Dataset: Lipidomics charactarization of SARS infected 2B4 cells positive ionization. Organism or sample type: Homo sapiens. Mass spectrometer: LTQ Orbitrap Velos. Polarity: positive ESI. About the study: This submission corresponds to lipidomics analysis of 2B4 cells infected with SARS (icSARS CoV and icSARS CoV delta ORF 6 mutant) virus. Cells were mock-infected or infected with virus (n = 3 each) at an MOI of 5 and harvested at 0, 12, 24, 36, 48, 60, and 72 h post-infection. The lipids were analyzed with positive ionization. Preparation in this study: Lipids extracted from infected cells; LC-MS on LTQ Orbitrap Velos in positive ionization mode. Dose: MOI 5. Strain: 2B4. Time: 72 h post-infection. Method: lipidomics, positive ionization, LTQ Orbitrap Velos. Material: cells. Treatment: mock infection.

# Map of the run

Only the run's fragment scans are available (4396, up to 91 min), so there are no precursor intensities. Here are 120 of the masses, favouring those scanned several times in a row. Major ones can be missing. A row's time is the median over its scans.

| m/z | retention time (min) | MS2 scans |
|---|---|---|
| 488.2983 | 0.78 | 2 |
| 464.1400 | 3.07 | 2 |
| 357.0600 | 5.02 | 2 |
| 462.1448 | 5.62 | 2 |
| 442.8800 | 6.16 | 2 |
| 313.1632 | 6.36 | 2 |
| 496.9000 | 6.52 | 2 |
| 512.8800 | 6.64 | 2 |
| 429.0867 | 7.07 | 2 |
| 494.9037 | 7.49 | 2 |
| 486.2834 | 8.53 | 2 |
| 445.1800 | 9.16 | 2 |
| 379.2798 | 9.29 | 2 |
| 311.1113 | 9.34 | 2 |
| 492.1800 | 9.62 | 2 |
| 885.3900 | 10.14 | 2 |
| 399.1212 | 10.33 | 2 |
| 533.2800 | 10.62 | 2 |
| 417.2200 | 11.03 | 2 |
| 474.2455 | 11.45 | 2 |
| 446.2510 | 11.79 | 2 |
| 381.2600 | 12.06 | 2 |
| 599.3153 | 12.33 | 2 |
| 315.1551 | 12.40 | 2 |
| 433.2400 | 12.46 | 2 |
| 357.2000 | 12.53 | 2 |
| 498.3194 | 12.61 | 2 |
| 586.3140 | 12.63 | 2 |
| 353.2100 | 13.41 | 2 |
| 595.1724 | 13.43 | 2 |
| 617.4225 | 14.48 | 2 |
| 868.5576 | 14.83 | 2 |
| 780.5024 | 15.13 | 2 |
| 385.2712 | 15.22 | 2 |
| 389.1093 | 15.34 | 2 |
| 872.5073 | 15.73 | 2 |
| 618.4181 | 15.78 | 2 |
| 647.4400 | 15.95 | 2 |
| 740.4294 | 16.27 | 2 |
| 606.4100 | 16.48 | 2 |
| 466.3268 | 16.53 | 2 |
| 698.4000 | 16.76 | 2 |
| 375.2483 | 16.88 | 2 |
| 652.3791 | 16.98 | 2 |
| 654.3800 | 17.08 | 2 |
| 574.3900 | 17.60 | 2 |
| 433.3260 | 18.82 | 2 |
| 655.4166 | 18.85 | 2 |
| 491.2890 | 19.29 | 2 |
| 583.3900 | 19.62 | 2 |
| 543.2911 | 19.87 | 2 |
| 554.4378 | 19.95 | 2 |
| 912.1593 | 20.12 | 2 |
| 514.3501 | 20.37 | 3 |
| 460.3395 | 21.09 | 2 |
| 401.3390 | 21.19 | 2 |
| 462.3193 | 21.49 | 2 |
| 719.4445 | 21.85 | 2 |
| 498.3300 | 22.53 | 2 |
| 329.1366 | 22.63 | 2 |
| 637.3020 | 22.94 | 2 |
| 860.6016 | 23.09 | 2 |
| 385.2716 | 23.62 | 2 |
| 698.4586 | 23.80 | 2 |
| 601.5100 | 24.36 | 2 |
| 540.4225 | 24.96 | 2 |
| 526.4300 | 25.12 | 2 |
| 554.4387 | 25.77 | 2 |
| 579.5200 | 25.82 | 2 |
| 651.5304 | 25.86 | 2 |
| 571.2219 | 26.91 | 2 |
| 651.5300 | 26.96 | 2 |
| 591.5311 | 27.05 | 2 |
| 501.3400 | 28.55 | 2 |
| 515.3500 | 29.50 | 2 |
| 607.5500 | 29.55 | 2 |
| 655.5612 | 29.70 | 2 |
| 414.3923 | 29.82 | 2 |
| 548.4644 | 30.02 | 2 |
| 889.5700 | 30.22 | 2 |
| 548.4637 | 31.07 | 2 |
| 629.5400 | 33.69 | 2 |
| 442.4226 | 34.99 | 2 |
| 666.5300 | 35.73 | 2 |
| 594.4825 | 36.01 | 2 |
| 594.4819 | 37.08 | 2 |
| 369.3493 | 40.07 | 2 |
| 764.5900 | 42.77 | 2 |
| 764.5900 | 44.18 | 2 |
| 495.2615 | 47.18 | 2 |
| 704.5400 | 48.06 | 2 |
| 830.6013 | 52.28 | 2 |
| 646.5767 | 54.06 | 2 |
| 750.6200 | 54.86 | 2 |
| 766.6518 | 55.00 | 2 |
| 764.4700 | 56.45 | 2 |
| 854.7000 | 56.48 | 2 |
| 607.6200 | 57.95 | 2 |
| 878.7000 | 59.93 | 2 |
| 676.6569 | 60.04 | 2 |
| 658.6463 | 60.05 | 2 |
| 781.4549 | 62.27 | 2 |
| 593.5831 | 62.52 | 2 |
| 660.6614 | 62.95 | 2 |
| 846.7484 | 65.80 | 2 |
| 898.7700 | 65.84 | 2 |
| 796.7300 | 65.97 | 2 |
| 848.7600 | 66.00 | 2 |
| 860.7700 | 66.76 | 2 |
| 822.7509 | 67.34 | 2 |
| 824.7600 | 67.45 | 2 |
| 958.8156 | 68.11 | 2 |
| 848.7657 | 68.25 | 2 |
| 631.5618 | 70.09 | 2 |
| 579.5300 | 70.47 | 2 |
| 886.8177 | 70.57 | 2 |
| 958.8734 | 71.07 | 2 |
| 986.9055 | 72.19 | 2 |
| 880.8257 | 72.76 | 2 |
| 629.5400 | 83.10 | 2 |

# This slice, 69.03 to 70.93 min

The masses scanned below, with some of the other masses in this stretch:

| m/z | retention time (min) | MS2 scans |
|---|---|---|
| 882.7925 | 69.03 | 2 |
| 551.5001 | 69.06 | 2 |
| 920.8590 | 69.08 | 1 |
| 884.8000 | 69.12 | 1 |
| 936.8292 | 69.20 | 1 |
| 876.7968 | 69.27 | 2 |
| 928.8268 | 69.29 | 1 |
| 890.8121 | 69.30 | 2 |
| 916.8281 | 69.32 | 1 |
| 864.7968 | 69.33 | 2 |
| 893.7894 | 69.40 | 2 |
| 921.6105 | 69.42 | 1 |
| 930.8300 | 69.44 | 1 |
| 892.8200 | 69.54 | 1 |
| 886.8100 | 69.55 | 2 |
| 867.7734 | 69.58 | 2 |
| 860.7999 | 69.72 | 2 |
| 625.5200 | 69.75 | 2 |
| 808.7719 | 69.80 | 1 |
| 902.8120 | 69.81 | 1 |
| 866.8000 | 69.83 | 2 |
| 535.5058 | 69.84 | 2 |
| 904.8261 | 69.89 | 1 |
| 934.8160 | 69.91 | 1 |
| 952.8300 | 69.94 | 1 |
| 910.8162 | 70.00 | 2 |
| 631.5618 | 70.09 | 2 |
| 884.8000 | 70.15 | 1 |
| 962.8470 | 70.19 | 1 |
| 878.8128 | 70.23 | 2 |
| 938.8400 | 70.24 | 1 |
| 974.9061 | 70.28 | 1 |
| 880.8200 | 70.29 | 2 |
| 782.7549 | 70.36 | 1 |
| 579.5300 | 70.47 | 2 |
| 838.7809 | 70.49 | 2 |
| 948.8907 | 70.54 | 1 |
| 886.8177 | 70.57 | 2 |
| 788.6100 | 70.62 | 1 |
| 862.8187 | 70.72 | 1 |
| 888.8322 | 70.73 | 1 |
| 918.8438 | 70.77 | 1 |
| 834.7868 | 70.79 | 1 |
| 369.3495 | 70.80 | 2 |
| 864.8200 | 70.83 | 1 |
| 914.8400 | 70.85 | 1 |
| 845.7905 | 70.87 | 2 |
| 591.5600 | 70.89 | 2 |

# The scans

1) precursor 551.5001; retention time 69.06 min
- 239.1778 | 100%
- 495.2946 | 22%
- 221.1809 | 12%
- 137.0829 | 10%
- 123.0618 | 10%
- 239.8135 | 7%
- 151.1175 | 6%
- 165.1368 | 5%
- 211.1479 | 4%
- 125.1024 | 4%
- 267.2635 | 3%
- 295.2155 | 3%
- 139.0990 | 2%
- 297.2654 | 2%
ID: Ion formula C35H67O4+; adduct and structure open. This scan alone may not settle the call.
Peak formulas, by exact mass: 239.1778: C18H23+

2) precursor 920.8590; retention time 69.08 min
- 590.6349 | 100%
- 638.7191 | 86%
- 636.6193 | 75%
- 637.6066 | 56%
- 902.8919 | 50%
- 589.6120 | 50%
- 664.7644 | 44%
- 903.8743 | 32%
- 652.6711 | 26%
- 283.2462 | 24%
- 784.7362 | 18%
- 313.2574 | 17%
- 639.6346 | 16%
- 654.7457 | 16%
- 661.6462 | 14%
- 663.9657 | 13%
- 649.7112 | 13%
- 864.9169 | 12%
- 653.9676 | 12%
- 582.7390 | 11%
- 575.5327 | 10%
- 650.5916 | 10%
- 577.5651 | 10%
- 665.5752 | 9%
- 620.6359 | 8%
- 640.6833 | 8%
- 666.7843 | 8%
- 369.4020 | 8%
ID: Best ion formula, uncertain: C58H114NO6+.

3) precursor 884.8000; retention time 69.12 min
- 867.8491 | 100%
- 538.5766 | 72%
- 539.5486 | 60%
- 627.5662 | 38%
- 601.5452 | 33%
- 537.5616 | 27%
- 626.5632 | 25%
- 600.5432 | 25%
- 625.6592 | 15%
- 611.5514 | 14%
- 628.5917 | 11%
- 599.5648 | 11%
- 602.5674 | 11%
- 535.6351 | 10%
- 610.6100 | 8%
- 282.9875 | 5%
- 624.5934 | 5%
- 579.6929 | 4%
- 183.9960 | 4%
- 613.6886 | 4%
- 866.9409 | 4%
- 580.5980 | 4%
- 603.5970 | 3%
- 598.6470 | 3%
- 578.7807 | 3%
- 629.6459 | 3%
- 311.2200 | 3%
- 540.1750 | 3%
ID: Best ion formula, uncertain: C57H106NO5+. This ion alone may not settle the call.

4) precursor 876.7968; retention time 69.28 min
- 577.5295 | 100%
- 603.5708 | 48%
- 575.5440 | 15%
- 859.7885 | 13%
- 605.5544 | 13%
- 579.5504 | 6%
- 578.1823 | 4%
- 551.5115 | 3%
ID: Best ion formula, uncertain: C55H106NO6+. This scan alone may not settle the call.

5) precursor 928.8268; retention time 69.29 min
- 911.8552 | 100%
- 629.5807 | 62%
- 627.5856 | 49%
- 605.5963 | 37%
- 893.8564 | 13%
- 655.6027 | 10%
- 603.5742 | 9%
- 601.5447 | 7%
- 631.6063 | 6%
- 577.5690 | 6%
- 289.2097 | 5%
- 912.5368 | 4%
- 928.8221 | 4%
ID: Ion formula C59H110NO6+; adduct and structure open. This scan alone may not settle the call.

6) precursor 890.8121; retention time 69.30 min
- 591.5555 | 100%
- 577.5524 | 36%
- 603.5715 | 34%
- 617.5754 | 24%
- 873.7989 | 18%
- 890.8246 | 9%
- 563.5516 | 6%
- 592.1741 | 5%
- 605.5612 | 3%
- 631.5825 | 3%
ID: Ion formula C56H108NO6+; adduct and structure open. This scan alone may not settle the call.
Peak formulas, by exact mass: 577.5524: C38H73O3+

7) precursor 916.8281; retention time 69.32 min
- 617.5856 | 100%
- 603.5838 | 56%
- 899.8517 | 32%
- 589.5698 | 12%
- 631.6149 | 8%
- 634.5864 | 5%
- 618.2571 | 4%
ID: Best ion formula, uncertain: C58H110NO6+.
Peak formulas, by exact mass: 617.5856: C41H77O3+

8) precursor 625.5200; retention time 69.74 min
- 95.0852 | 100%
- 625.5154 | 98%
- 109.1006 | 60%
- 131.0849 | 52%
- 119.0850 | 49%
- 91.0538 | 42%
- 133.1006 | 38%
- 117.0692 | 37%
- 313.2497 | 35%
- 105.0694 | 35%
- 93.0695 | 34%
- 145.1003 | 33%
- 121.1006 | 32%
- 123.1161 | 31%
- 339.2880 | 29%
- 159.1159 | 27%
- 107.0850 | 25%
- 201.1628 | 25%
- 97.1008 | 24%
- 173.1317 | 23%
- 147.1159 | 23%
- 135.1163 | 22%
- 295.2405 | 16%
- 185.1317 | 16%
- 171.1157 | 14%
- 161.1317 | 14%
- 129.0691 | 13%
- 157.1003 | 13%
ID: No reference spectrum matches. No formula scored well. Small ions: 173.1317 C13H17+, 171.1157 C13H15+, 161.1317 C12H17+, 159.1159 C12H15+, 157.1003 C12H13+, 147.1159 C11H15+, 145.1003 C11H13+, 135.1163 C10H15+, 133.1006 C10H13+, 131.0849 C10H11+, 129.0691 C10H9+, 123.1161 C9H15+, 121.1006 C9H13+, 119.0850 C9H11+, 117.0692 C9H9+, 109.1006 C8H13+, 107.0850 C8H11+, 105.0694 C8H9+, 97.1008 C7H13+, 95.0852 C7H11+, 93.0695 C7H9+, 91.0538 C7H7+. Possible markers: 91.0538 (benzyl or tropylium).

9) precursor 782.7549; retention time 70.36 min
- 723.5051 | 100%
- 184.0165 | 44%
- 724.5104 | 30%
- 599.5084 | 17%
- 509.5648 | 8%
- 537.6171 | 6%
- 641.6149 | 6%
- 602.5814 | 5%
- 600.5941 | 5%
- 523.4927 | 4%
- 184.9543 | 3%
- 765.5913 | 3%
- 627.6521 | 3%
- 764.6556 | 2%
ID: Best ion formula, uncertain: C49H100NO5+. This scan alone may not settle the call. Some main peaks are unassigned, so the spectrum may be mixed.

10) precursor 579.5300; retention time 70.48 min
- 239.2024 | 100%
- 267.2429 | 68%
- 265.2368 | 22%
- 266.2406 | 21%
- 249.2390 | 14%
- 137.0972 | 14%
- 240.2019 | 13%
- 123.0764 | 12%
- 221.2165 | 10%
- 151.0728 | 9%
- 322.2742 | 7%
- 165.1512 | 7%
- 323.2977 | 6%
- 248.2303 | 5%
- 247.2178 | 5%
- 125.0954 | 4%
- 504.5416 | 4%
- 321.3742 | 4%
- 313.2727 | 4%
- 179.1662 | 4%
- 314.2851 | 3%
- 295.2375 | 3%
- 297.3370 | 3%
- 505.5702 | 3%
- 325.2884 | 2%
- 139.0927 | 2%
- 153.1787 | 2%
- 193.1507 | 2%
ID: Ion formula C37H71O4+; adduct and structure open. This scan alone may not settle the call.

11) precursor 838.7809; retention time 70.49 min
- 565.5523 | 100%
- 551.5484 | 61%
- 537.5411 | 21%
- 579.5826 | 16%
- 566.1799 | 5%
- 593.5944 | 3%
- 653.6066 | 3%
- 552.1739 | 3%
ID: Best ion formula, uncertain: C52H104NO6+.
Peak formulas, by exact mass: 565.5523: C37H73O3+

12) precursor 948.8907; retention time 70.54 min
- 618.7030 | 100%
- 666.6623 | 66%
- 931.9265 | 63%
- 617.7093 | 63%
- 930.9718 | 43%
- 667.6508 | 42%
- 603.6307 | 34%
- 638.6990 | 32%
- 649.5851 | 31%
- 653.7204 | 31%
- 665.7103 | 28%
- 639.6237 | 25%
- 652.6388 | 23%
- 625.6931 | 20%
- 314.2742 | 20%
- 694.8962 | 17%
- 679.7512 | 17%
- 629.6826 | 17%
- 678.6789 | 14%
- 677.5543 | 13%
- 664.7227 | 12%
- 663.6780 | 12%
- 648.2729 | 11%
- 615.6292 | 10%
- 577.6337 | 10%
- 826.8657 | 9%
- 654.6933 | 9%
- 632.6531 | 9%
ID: Ion formula C60H118NO6+; adduct and structure open.

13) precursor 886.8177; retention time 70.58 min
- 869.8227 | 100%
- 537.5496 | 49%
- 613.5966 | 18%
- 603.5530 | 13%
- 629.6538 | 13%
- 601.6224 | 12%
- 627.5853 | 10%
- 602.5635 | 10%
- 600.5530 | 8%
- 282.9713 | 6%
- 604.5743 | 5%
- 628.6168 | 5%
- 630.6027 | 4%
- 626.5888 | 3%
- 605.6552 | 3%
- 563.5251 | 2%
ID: Best ion formula, uncertain: C57H108NO5+.

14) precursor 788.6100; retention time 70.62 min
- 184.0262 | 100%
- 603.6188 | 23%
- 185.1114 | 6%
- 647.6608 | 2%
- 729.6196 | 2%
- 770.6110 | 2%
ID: Best ion formula, uncertain: C44H87NO8P+. This scan alone may not settle the call. Some main peaks are unassigned, so the spectrum may be mixed.

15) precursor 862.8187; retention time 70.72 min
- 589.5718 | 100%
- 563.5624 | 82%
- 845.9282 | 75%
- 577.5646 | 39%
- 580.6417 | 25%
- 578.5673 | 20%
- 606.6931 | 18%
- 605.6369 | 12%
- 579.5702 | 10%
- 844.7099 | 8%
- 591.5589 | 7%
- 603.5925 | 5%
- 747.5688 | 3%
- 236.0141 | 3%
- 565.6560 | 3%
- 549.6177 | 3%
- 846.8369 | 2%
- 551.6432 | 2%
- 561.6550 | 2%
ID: Best ion formula, uncertain: C55H108NO5+. This scan alone may not settle the call.

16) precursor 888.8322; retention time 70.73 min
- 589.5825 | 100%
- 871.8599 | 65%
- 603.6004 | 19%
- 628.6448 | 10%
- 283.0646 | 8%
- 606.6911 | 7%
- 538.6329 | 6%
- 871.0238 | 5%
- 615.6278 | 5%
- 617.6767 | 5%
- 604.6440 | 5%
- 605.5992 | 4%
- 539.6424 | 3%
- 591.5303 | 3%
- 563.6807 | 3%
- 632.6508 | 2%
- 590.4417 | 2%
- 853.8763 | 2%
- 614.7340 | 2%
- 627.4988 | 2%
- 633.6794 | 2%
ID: Best ion formula, uncertain: C57H110NO5+. This scan alone may not settle the call.

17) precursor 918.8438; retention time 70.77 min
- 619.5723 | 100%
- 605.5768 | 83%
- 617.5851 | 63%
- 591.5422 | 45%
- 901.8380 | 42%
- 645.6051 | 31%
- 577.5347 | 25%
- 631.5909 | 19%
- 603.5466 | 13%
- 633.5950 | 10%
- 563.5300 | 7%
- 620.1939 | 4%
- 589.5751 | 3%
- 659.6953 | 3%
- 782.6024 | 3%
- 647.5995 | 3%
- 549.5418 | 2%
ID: Best ion formula, uncertain: C58H112NO6+.

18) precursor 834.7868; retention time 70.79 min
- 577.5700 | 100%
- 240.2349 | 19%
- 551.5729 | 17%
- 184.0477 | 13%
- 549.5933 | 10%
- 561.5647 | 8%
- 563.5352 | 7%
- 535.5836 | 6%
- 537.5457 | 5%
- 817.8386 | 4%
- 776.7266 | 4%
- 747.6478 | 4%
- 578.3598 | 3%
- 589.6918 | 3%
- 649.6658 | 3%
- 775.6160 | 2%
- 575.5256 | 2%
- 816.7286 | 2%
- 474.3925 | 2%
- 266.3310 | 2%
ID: Best ion formula, uncertain: C53H104NO5+. This scan alone may not settle the call. Some main peaks are unassigned, so the spectrum may be mixed.

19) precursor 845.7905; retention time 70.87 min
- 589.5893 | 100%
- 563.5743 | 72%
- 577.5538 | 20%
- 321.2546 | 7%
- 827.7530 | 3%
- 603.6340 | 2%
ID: Best ion formula, uncertain: C55H105O5+.
Peak formulas, by exact mass: 563.5743: C38H75O2+; 577.5538: C38H73O3+; 589.5893: C40H77O2+

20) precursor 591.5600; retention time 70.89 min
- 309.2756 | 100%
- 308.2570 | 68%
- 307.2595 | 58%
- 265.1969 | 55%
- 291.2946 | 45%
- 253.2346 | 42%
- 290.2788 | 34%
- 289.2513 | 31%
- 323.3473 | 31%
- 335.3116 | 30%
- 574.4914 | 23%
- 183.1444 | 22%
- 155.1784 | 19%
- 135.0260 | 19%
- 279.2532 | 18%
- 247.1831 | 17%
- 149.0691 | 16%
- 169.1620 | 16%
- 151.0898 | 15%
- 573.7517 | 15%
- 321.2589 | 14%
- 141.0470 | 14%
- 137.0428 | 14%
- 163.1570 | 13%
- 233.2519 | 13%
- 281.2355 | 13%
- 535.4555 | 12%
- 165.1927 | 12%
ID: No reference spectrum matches. No formula scored well. Small ions: 155.1784 C11H23+.

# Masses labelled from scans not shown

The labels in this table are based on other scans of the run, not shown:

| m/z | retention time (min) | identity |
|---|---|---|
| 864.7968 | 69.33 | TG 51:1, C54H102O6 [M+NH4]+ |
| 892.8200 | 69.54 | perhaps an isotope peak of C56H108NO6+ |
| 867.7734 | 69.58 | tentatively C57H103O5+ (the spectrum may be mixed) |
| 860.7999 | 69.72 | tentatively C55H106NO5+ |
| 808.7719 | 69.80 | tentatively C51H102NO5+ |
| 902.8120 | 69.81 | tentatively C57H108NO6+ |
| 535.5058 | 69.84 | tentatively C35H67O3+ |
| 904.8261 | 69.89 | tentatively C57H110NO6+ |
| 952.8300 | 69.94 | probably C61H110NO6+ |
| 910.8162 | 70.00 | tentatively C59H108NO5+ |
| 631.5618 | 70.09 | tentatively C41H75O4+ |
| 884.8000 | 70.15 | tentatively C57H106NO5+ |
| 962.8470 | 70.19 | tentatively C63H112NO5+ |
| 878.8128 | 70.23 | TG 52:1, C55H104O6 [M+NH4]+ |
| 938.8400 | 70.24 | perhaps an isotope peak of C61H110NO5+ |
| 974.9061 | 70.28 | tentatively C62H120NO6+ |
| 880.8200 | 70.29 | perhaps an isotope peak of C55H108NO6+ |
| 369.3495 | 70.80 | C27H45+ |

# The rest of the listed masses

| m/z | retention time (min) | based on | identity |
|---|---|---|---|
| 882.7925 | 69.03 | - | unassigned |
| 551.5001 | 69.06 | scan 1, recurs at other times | probably C35H67O4+ (perhaps background, or a peak's tail) |
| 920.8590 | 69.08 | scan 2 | tentatively C58H114NO6+ |
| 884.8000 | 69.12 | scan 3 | tentatively C57H106NO5+ |
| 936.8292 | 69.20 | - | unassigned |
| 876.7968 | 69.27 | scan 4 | tentatively C55H106NO6+ |
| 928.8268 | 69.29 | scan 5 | probably C59H110NO6+ |
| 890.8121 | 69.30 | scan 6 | probably C56H108NO6+ |
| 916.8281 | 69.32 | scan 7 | tentatively C58H110NO6+ |
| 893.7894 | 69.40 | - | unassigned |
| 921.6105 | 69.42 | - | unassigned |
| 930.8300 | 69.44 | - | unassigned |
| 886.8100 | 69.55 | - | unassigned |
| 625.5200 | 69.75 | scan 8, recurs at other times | unassigned (perhaps background, or a peak's tail) |
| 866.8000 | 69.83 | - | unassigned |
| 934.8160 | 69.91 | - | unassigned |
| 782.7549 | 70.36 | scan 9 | tentatively C49H100NO5+ (the spectrum may be mixed) |
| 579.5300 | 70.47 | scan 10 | probably C37H71O4+ |
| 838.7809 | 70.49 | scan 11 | tentatively C52H104NO6+ |
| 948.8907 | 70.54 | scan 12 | probably C60H118NO6+ |
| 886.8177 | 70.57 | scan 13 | tentatively C57H108NO5+ |
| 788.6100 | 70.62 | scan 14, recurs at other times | tentatively C44H87NO8P+ (the spectrum may be mixed) (perhaps background, or a peak's tail) |
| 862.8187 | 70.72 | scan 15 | tentatively C55H108NO5+ |
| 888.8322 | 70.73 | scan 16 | tentatively C57H110NO5+ |
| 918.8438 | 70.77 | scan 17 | tentatively C58H112NO6+ |
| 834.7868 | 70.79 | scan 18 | tentatively C53H104NO5+ (the spectrum may be mixed) |
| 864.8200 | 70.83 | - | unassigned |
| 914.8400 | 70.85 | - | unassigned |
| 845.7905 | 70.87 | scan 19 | tentatively C55H105O5+ |
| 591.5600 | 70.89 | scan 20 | unassigned |